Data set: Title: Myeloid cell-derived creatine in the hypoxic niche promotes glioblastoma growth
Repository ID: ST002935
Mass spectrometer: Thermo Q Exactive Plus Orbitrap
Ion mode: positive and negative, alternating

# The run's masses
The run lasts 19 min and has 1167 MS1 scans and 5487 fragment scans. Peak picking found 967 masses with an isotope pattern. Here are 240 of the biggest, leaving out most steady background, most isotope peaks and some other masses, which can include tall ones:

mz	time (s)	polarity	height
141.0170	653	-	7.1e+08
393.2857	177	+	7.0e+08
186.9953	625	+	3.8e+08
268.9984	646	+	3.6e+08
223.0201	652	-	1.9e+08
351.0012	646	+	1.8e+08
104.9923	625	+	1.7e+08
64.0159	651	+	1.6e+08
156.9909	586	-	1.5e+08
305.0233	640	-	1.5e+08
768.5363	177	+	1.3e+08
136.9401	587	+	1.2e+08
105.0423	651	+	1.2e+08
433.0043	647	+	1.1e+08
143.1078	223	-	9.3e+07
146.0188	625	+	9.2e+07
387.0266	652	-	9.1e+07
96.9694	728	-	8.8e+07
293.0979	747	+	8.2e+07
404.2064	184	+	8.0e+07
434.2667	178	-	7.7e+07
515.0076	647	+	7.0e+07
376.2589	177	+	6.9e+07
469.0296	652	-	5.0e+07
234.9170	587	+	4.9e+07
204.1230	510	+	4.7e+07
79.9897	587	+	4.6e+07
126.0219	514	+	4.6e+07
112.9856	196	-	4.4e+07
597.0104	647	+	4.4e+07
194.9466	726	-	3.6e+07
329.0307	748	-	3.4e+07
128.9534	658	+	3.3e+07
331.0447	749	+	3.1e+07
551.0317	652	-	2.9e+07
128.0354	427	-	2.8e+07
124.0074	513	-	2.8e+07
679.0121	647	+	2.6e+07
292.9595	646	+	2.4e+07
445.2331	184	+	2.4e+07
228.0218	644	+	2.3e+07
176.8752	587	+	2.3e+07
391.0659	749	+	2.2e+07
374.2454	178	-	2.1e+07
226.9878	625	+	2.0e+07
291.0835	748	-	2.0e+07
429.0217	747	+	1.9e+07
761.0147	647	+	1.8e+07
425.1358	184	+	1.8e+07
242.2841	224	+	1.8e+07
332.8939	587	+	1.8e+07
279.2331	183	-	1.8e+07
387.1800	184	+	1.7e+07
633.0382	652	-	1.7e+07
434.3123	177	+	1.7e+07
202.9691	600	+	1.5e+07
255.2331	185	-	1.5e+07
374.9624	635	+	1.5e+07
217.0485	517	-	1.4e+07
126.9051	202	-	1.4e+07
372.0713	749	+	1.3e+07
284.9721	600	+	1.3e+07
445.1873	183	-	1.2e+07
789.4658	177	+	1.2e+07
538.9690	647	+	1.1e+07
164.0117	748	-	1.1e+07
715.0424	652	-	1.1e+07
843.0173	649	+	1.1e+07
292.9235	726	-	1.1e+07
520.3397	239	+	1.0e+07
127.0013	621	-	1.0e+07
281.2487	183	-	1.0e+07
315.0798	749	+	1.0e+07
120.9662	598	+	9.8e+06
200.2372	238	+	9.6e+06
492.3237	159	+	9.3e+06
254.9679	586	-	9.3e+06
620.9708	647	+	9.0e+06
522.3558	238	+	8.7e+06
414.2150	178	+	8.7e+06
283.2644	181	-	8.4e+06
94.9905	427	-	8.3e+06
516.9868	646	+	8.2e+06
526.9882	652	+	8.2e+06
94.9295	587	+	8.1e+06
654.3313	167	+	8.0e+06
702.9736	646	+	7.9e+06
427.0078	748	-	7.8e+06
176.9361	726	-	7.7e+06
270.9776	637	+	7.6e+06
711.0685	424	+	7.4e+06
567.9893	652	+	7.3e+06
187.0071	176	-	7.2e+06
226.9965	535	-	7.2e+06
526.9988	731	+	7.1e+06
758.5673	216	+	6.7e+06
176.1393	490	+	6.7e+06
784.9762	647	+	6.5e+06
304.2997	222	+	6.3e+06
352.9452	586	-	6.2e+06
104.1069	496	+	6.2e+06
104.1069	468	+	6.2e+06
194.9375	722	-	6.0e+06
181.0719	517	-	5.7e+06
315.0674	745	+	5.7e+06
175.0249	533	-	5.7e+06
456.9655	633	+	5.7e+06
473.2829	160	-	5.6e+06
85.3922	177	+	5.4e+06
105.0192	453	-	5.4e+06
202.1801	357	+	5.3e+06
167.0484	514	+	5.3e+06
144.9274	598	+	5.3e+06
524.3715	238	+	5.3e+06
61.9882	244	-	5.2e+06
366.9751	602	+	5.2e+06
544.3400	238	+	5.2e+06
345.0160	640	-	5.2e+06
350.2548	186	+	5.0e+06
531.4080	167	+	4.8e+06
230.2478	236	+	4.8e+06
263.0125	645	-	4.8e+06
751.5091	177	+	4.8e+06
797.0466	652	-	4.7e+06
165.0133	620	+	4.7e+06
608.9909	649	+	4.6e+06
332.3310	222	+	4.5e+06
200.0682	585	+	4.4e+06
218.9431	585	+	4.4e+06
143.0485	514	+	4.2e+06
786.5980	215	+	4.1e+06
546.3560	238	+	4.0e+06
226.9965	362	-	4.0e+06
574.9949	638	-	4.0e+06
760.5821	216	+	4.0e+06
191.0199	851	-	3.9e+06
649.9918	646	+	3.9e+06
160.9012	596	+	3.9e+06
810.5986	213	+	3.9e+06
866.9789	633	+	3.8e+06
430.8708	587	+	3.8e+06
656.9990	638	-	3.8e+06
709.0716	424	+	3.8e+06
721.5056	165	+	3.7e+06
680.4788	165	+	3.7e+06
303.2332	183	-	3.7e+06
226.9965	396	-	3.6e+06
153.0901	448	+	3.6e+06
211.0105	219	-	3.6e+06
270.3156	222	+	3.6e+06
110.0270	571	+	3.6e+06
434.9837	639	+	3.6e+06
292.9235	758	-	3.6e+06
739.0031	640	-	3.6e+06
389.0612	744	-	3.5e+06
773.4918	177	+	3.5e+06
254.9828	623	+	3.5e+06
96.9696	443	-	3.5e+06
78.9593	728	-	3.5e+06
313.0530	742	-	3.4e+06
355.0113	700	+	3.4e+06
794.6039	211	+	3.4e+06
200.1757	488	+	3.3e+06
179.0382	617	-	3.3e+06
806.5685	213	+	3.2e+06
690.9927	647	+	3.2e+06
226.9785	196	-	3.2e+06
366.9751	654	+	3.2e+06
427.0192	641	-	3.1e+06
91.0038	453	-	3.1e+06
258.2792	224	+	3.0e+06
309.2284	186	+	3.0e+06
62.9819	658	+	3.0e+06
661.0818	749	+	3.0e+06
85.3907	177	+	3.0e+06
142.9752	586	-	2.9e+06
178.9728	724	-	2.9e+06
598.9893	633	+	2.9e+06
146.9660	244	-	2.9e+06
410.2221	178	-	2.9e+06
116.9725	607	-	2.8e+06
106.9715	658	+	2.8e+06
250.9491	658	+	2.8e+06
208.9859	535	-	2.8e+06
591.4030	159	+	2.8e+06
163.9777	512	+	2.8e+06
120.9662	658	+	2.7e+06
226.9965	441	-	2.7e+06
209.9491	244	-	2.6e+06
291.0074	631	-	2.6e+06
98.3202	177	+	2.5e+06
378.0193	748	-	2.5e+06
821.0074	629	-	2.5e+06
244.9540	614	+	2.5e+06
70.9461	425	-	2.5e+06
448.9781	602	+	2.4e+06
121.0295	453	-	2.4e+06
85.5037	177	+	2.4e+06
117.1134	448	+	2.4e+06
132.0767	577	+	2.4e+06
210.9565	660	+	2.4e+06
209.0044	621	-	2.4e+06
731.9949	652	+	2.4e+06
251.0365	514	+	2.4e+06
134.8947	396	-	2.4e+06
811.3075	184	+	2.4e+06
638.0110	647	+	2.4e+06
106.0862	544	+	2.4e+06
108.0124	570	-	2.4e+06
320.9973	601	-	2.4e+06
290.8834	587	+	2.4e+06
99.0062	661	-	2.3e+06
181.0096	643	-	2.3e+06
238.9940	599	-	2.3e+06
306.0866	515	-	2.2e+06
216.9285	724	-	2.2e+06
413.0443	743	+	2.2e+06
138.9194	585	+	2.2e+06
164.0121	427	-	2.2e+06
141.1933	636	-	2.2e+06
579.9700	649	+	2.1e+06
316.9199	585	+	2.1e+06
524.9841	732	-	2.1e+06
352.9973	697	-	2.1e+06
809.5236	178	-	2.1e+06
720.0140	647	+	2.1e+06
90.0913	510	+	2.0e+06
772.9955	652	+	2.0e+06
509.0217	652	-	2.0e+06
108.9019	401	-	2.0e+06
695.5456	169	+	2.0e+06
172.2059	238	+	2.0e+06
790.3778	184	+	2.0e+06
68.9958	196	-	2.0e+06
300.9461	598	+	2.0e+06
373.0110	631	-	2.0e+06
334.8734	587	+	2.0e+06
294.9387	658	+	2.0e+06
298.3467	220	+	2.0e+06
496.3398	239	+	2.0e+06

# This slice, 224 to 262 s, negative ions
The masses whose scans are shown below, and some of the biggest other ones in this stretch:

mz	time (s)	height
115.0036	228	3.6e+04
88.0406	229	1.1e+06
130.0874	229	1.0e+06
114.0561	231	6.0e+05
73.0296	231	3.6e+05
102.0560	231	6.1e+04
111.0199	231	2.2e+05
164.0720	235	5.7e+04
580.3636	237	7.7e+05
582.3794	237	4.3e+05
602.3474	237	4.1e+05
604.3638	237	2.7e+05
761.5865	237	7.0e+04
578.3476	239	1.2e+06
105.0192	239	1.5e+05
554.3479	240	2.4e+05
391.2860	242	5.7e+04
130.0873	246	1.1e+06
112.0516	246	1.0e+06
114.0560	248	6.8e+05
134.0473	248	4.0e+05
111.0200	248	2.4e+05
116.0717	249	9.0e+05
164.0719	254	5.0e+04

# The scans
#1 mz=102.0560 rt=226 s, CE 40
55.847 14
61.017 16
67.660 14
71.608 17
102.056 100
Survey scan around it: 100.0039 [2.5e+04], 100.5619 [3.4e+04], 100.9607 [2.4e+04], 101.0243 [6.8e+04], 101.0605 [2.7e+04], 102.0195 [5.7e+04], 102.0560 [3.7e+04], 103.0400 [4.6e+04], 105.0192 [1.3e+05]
The ion is C4H8NO2-. This scan alone may not settle the call. The spectrum may be mixed.

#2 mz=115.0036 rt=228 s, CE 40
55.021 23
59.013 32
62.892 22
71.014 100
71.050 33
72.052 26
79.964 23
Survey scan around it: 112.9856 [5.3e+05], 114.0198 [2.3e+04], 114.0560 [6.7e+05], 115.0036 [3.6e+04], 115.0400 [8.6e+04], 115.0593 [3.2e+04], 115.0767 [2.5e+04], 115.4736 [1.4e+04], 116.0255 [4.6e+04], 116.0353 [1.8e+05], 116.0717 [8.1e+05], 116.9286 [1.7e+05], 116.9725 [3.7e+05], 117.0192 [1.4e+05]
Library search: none. No formula scored well. Losses from the precursor: CO2 to 71.014. By mass alone: 71.014 C3H3O2-, 59.013 C2H3O2-. The spectrum may be mixed.

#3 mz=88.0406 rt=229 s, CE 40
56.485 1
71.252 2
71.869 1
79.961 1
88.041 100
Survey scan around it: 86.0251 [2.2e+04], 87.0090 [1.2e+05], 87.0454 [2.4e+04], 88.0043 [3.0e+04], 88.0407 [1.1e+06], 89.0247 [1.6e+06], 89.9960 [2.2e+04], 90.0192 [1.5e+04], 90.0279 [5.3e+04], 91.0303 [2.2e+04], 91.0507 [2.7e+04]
The ion is C3H6NO2-. May be an in-source fragment.

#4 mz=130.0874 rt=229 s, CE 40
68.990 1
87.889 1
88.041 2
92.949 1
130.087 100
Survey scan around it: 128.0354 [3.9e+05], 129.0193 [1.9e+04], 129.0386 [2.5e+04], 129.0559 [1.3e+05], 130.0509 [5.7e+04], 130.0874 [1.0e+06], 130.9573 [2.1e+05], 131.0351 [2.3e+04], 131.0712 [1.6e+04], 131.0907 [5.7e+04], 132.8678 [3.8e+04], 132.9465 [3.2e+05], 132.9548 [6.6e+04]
The ion is C6H12NO2-.

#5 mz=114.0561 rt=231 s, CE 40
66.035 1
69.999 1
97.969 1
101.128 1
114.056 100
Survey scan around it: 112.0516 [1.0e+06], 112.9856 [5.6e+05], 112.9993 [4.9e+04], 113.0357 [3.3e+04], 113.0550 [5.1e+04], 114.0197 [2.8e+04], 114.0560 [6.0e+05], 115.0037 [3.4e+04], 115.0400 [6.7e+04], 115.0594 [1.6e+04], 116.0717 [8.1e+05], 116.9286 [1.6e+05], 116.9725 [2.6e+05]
Likely formula C5H9NO2 ([M-H]-, ion C5H8NO2-).

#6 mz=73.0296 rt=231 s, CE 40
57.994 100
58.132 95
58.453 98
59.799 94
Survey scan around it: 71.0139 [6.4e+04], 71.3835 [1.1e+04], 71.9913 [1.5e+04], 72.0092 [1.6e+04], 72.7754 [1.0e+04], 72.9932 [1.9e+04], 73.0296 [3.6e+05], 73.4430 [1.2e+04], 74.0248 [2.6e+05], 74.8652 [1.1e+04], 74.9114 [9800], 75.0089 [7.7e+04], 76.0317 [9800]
The ion is C3H5O2-. May be an in-source fragment. Some main peaks are unassigned, so the spectrum may be mixed.

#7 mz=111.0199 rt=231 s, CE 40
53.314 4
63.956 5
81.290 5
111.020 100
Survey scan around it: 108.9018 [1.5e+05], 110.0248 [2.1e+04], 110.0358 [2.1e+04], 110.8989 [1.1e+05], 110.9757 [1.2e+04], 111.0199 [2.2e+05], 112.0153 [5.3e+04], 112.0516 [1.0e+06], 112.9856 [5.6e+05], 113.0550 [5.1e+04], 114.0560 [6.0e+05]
The ion is C4H3N2O2-. This scan alone may not settle the call.

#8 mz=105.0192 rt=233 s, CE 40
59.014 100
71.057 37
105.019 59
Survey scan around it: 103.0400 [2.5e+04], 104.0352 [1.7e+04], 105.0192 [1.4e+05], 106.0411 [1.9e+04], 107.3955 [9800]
The ion is C3H5O4-. This scan alone may not settle the call.
Assigned peaks: 59.014 = C2H3O2- (CH2O2 lost) | 105.019 = C3H5O4- precursor

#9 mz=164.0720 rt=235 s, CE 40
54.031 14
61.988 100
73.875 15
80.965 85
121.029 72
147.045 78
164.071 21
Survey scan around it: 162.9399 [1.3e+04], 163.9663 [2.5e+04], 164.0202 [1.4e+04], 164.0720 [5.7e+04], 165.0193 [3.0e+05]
The ion is C9H10NO2-. This scan alone may not settle the call. Some main peaks are unassigned, so the spectrum may be mixed.

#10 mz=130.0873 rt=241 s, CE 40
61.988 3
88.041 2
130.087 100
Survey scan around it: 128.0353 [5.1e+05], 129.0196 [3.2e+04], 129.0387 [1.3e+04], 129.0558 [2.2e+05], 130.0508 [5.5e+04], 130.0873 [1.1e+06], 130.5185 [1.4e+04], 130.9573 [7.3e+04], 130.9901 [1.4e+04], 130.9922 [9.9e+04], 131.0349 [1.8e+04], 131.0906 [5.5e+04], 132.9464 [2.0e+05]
The ion is C6H12NO2-. This scan alone may not settle the call.

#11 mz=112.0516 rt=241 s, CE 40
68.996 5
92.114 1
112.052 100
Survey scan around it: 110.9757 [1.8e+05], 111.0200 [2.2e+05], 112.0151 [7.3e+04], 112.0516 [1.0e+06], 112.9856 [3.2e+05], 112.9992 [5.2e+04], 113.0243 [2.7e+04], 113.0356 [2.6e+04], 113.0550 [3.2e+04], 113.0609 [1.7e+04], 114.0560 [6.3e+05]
The ion is C4H6N3O-. This scan alone may not settle the call.

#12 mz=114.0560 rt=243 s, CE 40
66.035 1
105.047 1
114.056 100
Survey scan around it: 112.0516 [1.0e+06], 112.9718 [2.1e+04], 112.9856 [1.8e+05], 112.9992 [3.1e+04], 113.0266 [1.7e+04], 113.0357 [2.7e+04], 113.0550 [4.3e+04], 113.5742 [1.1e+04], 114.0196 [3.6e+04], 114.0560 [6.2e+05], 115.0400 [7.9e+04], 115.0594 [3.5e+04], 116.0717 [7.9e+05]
The ion is C5H8NO2-. This scan alone may not settle the call.

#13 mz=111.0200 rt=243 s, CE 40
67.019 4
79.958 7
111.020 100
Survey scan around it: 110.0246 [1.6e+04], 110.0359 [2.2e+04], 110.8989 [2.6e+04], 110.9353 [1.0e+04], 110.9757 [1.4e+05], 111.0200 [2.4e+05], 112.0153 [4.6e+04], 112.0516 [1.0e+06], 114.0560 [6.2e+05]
The ion is C4H3N2O2-.

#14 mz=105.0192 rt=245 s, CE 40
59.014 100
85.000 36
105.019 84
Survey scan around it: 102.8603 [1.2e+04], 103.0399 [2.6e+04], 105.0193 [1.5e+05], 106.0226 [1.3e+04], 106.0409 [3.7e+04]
The ion is C3H5O4-. This scan alone may not settle the call.
Assigned peaks: 59.014 = C2H3O2- (CH2O2 lost) | 105.019 = C3H5O4- precursor

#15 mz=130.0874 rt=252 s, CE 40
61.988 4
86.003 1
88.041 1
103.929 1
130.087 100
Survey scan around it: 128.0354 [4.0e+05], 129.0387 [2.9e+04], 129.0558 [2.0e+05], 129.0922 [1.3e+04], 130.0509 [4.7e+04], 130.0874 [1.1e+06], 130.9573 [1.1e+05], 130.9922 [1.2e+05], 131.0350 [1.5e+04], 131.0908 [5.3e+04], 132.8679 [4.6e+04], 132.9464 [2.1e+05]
The ion is C6H12NO2-.

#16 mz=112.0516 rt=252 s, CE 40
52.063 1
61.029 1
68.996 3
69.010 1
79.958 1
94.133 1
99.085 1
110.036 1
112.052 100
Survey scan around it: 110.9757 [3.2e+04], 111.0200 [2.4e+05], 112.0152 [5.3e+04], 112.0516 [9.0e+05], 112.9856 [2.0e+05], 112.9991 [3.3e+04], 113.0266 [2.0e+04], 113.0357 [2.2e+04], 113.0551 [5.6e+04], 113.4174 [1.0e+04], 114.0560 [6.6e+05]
Likely formula C4H7N3O ([M-H]-, ion C4H6N3O-).

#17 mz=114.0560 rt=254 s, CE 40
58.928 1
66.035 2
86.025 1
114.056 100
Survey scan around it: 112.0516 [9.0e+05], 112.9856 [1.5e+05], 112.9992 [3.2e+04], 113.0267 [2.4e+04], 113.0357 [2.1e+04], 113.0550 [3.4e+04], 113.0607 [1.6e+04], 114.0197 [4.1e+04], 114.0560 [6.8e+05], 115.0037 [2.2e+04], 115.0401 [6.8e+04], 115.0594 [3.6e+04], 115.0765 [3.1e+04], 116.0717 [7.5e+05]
Likely formula C5H9NO2 ([M-H]-, ion C5H8NO2-).
Candidates for C5H9NO2 [M-H]-, with the chance of each: 8% Pleurocybellaziridin, CC1(C)NC1C(=O)O | 3% N-Allylglycine, C=CCNCC(=O)O | 89% something else
Assigned peaks: 66.035 = C4H4N- (CH4O2 lost) | 86.025 = C3H4NO2- (C2H4 lost) | 114.056 = C5H8NO2- precursor

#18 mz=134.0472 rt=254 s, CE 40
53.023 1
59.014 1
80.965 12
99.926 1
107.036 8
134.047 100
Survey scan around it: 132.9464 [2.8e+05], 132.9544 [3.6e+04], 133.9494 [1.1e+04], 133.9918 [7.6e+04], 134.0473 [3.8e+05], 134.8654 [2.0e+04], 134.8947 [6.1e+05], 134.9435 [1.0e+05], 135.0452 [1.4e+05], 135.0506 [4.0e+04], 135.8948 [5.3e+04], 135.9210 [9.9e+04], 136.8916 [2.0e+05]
The ion is C5H4N5-.

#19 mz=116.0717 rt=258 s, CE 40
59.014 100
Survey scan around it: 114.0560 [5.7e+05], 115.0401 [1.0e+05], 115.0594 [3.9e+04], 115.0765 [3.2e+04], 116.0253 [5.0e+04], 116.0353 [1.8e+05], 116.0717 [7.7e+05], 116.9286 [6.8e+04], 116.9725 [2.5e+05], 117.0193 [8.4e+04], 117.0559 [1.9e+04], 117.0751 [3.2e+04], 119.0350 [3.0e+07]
The ion is C5H10NO2-.
Assigned peaks: 59.014 = C2H3O2- (C3H7N lost)

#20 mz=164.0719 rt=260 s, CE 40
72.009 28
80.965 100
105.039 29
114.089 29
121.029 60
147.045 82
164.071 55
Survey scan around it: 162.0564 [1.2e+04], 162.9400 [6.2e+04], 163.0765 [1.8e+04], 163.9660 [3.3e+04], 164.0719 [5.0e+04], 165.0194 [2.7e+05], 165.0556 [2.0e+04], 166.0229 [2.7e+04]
The ion is C9H10NO2-.
Assigned peaks: 72.009 = C2H2NO2- (C7H8 lost) | 121.029 = C7H5O2- (C2H5N lost) | 147.045 = C9H7O2- (NH3 lost) | 164.071 = C9H10NO2- precursor

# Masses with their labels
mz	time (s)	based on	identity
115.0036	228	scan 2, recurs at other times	unknown (perhaps background, or a peak's tail)
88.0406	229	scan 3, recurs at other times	probably C3H6NO2- (perhaps background, or a peak's tail)
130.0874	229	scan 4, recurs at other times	probably C6H12NO2- (perhaps background, or a peak's tail)
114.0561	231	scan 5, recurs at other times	probably C5H9NO2 [M-H]- (perhaps background, or a peak's tail)
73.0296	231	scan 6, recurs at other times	probably C3H5O2- (the spectrum may be mixed) (perhaps background, or a peak's tail)
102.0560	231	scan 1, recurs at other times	probably C4H8NO2- (the spectrum may be mixed) (perhaps background, or a peak's tail)
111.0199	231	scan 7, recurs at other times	probably C4H3N2O2- (perhaps background, or a peak's tail)
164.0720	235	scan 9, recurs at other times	probably C9H10NO2- (the spectrum may be mixed) (perhaps background, or a peak's tail)
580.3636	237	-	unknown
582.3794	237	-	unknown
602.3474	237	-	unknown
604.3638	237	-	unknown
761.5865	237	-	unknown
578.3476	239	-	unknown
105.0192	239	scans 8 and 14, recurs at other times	probably C3H5O4- (perhaps background, or a peak's tail)
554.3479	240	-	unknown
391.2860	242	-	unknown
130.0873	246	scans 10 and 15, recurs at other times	probably C6H12NO2- (perhaps background, or a peak's tail)
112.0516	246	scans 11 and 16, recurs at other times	probably C4H7N3O [M-H]- (perhaps background, or a peak's tail)
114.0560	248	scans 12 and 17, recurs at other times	probably C5H9NO2 [M-H]- (perhaps background, or a peak's tail)
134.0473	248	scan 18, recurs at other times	probably C5H4N5- (perhaps background, or a peak's tail)
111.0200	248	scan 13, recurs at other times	probably C4H3N2O2- (perhaps background, or a peak's tail)
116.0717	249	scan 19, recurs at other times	C5H10NO2- (perhaps background, or a peak's tail)
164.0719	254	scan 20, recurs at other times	C9H10NO2- (perhaps background, or a peak's tail)